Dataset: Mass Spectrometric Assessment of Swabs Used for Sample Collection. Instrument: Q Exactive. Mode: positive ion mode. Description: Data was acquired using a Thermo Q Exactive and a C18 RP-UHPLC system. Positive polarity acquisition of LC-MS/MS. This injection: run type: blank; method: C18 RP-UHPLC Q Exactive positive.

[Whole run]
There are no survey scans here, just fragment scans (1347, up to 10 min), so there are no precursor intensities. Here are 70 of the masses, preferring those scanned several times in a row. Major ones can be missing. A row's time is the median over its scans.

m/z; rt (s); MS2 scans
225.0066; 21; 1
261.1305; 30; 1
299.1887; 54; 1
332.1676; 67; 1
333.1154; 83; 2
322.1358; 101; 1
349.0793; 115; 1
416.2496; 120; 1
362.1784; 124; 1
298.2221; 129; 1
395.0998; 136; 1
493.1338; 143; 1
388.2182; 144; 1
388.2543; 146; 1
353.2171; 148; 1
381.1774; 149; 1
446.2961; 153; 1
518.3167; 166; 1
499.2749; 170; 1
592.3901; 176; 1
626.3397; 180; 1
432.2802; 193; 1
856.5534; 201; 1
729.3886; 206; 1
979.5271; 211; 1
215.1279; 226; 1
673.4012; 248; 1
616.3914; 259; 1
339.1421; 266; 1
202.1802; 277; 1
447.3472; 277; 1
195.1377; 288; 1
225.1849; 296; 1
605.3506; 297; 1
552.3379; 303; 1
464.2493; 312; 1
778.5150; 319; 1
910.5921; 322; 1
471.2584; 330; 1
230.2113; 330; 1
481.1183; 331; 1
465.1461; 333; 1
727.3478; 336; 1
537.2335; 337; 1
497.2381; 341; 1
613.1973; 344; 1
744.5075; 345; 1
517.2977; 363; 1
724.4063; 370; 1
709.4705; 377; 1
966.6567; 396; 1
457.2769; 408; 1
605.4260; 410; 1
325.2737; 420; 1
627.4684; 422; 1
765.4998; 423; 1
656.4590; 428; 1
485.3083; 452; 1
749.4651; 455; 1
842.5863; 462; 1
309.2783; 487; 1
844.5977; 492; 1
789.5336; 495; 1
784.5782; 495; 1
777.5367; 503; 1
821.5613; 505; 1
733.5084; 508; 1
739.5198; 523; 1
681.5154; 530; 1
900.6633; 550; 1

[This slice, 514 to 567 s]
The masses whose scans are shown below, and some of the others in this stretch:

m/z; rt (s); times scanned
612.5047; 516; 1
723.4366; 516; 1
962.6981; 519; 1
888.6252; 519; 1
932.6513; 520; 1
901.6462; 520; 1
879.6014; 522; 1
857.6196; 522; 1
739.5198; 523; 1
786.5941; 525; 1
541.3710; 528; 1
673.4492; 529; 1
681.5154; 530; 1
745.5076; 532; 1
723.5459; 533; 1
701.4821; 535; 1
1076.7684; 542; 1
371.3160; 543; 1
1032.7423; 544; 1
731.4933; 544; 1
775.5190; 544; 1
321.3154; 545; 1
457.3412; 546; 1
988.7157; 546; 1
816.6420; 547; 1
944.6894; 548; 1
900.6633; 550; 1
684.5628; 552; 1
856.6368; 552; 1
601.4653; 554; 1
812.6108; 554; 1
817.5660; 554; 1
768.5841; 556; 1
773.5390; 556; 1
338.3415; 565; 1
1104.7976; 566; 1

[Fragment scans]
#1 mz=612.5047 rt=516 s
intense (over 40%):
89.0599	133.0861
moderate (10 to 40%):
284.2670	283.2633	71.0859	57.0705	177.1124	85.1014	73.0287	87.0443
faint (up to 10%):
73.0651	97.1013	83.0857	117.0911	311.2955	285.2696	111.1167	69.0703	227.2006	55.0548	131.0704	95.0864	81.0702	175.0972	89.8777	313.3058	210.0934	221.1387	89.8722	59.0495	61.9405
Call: C32H70NO9+; most likely C32H66O9 as [M+NH4]+. No structure assigned.
Structure candidates for C32H66O9 [M+NH4]+, most likely first:
- CCCCCCCCCCCCCCCCOCCOCCOCCOCCOCCOCCOCCOCCO, p=0.43
- not listed, p=0.57
Peak formulas, by exact mass:
- 57.0705: C4H9+
- 71.0859: C5H11+
- 73.0287: C3H5O2+
- 73.0651: C4H9O+
- 83.0857: C6H11+
- 85.1014: C6H13+
- 87.0443: C4H7O2+
- 97.1013: C7H13+
- 117.0911: C6H13O2+
- 283.2633: C18H35O2+
- 311.2955: C20H39O2+

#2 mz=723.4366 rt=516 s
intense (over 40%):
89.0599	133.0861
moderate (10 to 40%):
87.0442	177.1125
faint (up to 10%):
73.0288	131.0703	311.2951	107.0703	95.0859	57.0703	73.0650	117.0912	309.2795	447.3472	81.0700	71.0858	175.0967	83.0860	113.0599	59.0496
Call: HO-PEG16-OH, OCCOCCOCCOCCOCCOCCOCCOCCOCCOCCOCCOCCOCCOCCOCCOCCO or a close isomer (C32H66O17, [M+H]+). Likely class: Organooxygen compounds.
Structure candidates for C32H66O17 [M+H]+, most likely first:
- HO-PEG16-OH, OCCOCCOCCOCCOCCOCCOCCOCCOCCOCCOCCOCCOCCOCCOCCOCCO, p=0.47
- not listed, p=0.53
Peak formulas, by exact mass:
- 73.0288: C3H5O2+
- 87.0442: C4H7O2+
- 89.0599: C4H9O2+

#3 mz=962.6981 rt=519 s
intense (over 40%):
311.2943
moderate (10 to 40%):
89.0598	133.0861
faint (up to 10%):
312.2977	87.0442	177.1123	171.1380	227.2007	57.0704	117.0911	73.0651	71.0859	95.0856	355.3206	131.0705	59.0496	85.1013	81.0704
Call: C48H100NO17+; most likely C48H96O17 as [M+NH4]+. No structure assigned.
Structure candidates for C48H96O17 [M+NH4]+, most likely first:
- CCCCCCCCCCCCCCCCCC(=O)OCCOCCOCCOCCOCCOCCOCCOCCOCCOCCOCCOCCOCCOCCOCCO (in silico), p=0.20
- not listed, p=0.80
Peak formulas, by exact mass:
- 87.0442: C4H7O2+
- 89.0598: C4H9O2+
- 311.2943: C20H39O2+

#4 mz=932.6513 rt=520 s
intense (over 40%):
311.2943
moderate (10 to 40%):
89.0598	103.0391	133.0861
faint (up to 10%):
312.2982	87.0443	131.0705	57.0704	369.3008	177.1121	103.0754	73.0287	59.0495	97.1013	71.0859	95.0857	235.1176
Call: C46H94NO17+; most likely C46H90O17 as [M+NH4]+. No structure assigned.
Structure candidates for C46H90O17 [M+NH4]+, most likely first:
- CCCCCCCCCCCCCCCCCC(=O)OCCOCCOCCOCCOCCOCCOCCOCCOCCOCCOCCOCCOCCOCC(=O)O (in silico), p=0.19
- not listed, p=0.81
Peak formulas, by exact mass:
- 87.0443: C4H7O2+
- 89.0598: C4H9O2+
- 103.0391: C4H7O3+
- 311.2943: C20H39O2+

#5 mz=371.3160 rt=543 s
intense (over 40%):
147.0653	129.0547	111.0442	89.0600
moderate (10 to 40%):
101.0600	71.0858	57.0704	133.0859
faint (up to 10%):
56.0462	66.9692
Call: [M+H]+ of C22H42O4. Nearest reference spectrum Di(2-ethylhexyl) adipate, CCCCC(CC)COC(=O)CCCCC(=O)OCC(CC)CCCC; the fit is partial, so an isomer is as likely.
Peak formulas, by exact mass:
- 57.0704: C4H9+
- 71.0858: C5H11+
- 101.0600: C5H9O2+
- 111.0442: C6H7O2+
- 129.0547: C6H9O3+
- 147.0653: C6H11O4+

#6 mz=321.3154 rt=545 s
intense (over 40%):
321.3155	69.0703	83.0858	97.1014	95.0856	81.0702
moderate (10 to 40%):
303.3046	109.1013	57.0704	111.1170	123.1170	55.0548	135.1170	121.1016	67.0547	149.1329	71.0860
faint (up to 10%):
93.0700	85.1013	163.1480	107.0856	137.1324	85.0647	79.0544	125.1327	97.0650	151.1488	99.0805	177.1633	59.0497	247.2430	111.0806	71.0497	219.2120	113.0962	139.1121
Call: The ion is C22H41O+. Likely class: Fatty Acyls.
Peak formulas, by exact mass:
- 55.0548: C4H7+
- 57.0704: C4H9+
- 67.0547: C5H7+
- 69.0703: C5H9+
- 71.0860: C5H11+
- 79.0544: C6H7+
- 81.0702: C6H9+
- 83.0858: C6H11+
- 85.0647: C5H9O+
- 85.1013: C6H13+
- 93.0700: C7H9+
- 95.0856: C7H11+
- 97.0650: C6H9O+
- 97.1014: C7H13+
- 99.0805: C6H11O+
- 107.0856: C8H11+
- 109.1013: C8H13+
- 111.1170: C8H15+
- 121.1016: C9H13+
- 123.1170: C9H15+
- 125.1327: C9H17+
- 135.1170: C10H15+
- 137.1324: C10H17+
- 149.1329: C11H17+
- 151.1488: C11H19+
- 163.1480: C12H19+
- 303.3046: C22H39+ (loss of H2O)
- 321.3155: precursor

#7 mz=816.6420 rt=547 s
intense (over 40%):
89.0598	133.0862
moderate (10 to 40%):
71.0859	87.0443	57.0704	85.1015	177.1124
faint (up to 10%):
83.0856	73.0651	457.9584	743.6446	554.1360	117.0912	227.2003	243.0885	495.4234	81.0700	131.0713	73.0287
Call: C42H90NO13+; most likely C42H86O13 as [M+NH4]+. No structure assigned.
Structure candidates for C42H86O13 [M+NH4]+, most likely first:
- CCCCCCCCCCCCCCCCCCOCCOCCOCCOCCOCCOCCOCCOCCOCCOCCOCCOCCO, p=0.49
- not listed, p=0.51
Peak formulas, by exact mass:
- 57.0704: C4H9+
- 71.0859: C5H11+
- 73.0651: C4H9O+
- 83.0856: C6H11+
- 85.1015: C6H13+
- 87.0443: C4H7O2+
- 89.0598: C4H9O2+
- 117.0912: C6H13O2+
- 227.2003: C14H27O2+

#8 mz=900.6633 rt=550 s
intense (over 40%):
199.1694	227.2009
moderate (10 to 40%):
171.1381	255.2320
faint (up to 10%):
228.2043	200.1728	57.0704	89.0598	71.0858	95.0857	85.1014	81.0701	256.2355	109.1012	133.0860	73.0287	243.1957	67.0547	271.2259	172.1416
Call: C46H94NO15+; most likely C46H90O15 as [M+NH4]+. No structure assigned.
Structure candidates for C46H90O15 [M+NH4]+, most likely first:
- CCCCCCCCCCCC(=O)OCCOCCOCCOCCOCCOCCOCCOCCOCCOCCOCCOCCOC(=O)CCCCCCCCC, p=0.48
- CCCCCCCCCCCCCC(=O)OCCOCCOCCOCCOCCOCCOCCOCCOCCOCCOCCOCCOC(=O)CCCCCCC (in silico), p=0.08
- not listed, p=0.44
Peak formulas, by exact mass:
- 57.0704: C4H9+
- 171.1381: C10H19O2+
- 199.1694: C12H23O2+
- 227.2009: C14H27O2+
- 255.2320: C16H31O2+

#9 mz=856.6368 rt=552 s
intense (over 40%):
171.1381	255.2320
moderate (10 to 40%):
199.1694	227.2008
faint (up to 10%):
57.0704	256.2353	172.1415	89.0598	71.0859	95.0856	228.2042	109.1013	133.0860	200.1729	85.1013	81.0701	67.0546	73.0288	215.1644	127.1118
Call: C44H90NO14+; most likely C44H86O14 as [M+NH4]+. No structure assigned.
Structure candidates for C44H86O14 [M+NH4]+, most likely first:
- CCCCCCCCCCCC(=O)OCCOCCOCCOCCOCCOCCOCCOCCOCCOCCOCCOC(=O)CCCCCCCCC, p=0.25
- CCCCCCCCCCCCCC(=O)OCCOCCOCCOCCOCCOCCOCCOCCOCCOCCOCCOC(=O)CCCCCCC (in silico), p=0.16
- not listed, p=0.59
Peak formulas, by exact mass:
- 57.0704: C4H9+
- 171.1381: C10H19O2+
- 199.1694: C12H23O2+
- 227.2008: C14H27O2+
- 255.2320: C16H31O2+

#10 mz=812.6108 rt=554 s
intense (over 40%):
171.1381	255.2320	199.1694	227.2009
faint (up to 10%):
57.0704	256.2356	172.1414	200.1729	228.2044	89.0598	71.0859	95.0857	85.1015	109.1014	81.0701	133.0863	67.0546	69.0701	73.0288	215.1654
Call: C42H86NO13+; most likely C42H82O13 as [M+NH4]+. No structure assigned.
Structure candidates for C42H82O13 [M+NH4]+, most likely first:
- CCCCCCCCCCCC(=O)OCCOCCOCCOCCOCCOCCOCCOCCOCCOCCOC(=O)CCCCCCCCC, p=0.32
- CCCCCCCCCCCCCC(=O)OCCOCCOCCOCCOCCOCCOCCOCCOCCOCCOC(=O)CCCCCCC (in silico), p=0.09
- not listed, p=0.59
Peak formulas, by exact mass:
- 57.0704: C4H9+
- 171.1381: C10H19O2+
- 199.1694: C12H23O2+
- 227.2009: C14H27O2+
- 255.2320: C16H31O2+

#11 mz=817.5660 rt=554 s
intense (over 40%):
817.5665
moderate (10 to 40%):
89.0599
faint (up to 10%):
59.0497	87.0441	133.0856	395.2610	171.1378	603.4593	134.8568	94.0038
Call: Elutes with scan 10, and together they fit one molecule, C42H82O13, as [M+NH4]+ there and [M+Na]+ here. The ion is then C42H82NaO13+.
Peak formulas, by exact mass:
- 59.0497: C3H7O+
- 87.0441: C4H7O2+
- 89.0599: C4H9O2+
- 171.1378: C10H19O2+
- 817.5665: precursor

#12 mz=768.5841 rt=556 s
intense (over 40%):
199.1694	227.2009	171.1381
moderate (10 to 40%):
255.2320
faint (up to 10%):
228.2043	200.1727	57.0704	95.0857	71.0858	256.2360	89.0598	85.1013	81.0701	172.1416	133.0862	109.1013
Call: C40H82NO12+; most likely C40H78O12 as [M+NH4]+. No structure assigned.
Structure candidates for C40H78O12 [M+NH4]+, most likely first:
- CCCCCCCCCCCC(=O)OCCOCCOCCOCCOCCOCCOCCOCCOCCOC(=O)CCCCCCCCC, p=0.44
- CCCCCCCCCCCCCC(=O)OCCOCCOCCOCCOCCOCCOCCOCCOCCOC(=O)CCCCCCC (in silico), p=0.08
- not listed, p=0.48
Peak formulas, by exact mass:
- 57.0704: C4H9+
- 171.1381: C10H19O2+
- 199.1694: C12H23O2+
- 227.2009: C14H27O2+
- 255.2320: C16H31O2+

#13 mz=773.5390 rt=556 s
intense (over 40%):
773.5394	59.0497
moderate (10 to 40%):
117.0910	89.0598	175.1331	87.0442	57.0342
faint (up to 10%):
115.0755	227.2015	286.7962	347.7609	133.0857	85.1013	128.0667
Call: Elutes with scan 12, and together they fit one molecule, C40H78O12, as [M+NH4]+ there and [M+Na]+ here. [M+Na]+ of C40H78O12; a weak lead is CCCCCCCCCCCC(=O)OCCOCCOCCOCCOCCOCCOCCOCCOCCOC(=O)CCCCCCCCC or something close to it. This ion alone may not settle the call.
Peak formulas, by exact mass:
- 57.0342: C3H5O+
- 59.0497: C3H7O+
- 87.0442: C4H7O2+
- 89.0598: C4H9O2+
- 115.0755: C6H11O2+
- 117.0910: C6H13O2+
- 175.1331: C9H19O3+
- 227.2015: C14H27O2+
- 773.5394: precursor

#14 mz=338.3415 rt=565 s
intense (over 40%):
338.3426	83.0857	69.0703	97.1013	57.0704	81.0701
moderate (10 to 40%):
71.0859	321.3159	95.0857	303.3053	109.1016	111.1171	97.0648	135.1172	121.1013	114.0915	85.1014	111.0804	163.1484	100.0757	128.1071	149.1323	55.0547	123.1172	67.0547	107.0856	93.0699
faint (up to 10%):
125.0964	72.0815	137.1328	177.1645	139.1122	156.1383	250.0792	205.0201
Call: Lipid FA 22:1 amide (C22H43NO, [M+H]+), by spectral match.
Peak formulas, by exact mass:
- 55.0547: C4H7+
- 57.0704: C4H9+
- 67.0547: C5H7+
- 69.0703: C5H9+
- 71.0859: C5H11+
- 81.0701: C6H9+
- 83.0857: C6H11+
- 85.1014: C6H13+
- 93.0699: C7H9+
- 95.0857: C7H11+
- 97.0648: C6H9O+
- 97.1013: C7H13+
- 100.0757: C5H10NO+
- 107.0856: C8H11+
- 109.1016: C8H13+
- 111.0804: C7H11O+
- 111.1171: C8H15+
- 114.0915: C6H12NO+
- 121.1013: C9H13+
- 123.1172: C9H15+
- 125.0964: C8H13O+
- 128.1071: C7H14NO+
- 135.1172: C10H15+
- 137.1328: C10H17+
- 139.1122: C9H15O+
- 149.1323: C11H17+
- 156.1383: C9H18NO+
- 163.1484: C12H19+
- 177.1645: C13H21+
- 303.3053: C22H39+ (loss of H2O + NH3)
- 321.3159: C22H41O+ (loss of NH3)
- 338.3426: precursor

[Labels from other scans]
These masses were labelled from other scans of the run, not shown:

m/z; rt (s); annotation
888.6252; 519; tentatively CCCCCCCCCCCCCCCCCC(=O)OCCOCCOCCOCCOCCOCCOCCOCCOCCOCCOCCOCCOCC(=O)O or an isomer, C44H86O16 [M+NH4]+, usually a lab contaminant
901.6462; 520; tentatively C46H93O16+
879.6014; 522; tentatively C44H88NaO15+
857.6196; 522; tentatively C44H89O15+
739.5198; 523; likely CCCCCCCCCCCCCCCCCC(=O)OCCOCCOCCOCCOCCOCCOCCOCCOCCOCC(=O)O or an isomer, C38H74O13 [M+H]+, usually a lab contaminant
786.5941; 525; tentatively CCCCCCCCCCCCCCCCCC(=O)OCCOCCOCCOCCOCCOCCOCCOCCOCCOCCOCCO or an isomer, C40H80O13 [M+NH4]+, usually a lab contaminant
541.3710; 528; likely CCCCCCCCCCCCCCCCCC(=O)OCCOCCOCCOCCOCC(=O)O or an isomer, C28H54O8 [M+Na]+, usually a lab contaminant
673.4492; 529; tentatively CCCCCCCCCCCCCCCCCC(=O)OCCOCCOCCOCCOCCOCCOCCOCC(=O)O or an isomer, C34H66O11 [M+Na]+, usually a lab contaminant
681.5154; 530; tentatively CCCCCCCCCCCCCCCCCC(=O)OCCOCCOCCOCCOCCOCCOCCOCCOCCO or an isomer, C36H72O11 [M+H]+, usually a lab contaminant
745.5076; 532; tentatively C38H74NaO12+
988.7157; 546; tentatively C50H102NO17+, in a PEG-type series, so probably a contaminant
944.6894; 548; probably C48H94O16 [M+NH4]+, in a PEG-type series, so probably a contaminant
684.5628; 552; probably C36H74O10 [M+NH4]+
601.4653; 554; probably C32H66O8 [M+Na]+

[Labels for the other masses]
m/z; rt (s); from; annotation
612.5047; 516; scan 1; probably C32H66O9 [M+NH4]+
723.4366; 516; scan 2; HO-PEG16-OH or an isomer, C32H66O17 [M+H]+, usually a lab contaminant
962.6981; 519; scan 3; probably C48H96O17 [M+NH4]+
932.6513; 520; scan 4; probably C46H90O17 [M+NH4]+
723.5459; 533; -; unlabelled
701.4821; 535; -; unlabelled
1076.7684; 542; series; likely an ethoxylated polymer, one of a series 44.026 Da apart in neutral mass
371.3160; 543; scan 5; tentatively Di(2-ethylhexyl) adipate or an isomer, C22H42O4 [M+H]+, usually a lab contaminant
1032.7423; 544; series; likely an ethoxylated polymer, one of a series 44.026 Da apart in neutral mass
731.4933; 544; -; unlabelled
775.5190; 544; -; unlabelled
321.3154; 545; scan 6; C22H41O+
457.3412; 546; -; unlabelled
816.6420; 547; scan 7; probably C42H86O13 [M+NH4]+
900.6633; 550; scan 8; probably C46H90O15 [M+NH4]+, in a PEG-type series, so probably a contaminant
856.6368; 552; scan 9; probably C44H86O14 [M+NH4]+, in a PEG-type series, so probably a contaminant
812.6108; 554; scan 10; probably C42H82O13 [M+NH4]+, in a PEG-type series, so probably a contaminant
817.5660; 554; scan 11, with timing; probably [M+Na]+ of the molecule that gives 812.6108 (C42H82O13), in a PEG-type series, so probably a contaminant
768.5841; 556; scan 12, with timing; probably [M+NH4]+ of the molecule that gives 773.5390 (C40H78O12), usually a lab contaminant
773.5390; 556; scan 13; tentatively CCCCCCCCCCCC(=O)OCCOCCOCCOCCOCCOCCOCCOCCOCCOC(=O)CCCCCCCCC or an isomer, C40H78O12 [M+Na]+, usually a lab contaminant
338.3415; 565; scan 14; putatively FA 22:1 amide, C22H43NO [M+H]+, usually a lab contaminant
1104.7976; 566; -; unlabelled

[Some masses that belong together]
- At 554 s, 2 masses probably come from one molecule, C42H82O13, in a PEG-type series, so probably a contaminant: 812.6108 [M+NH4]+ and 817.5660 [M+Na]+.
- At 556 s, 2 masses probably come from one molecule, tentatively CCCCCCCCCCCC(=O)OCCOCCOCCOCCOCCOCCOCCOCCOCCOC(=O)CCCCCCCCC or an isomer (C40H78O12), usually a lab contaminant: 773.5390 [M+Na]+ and 768.5841 [M+NH4]+.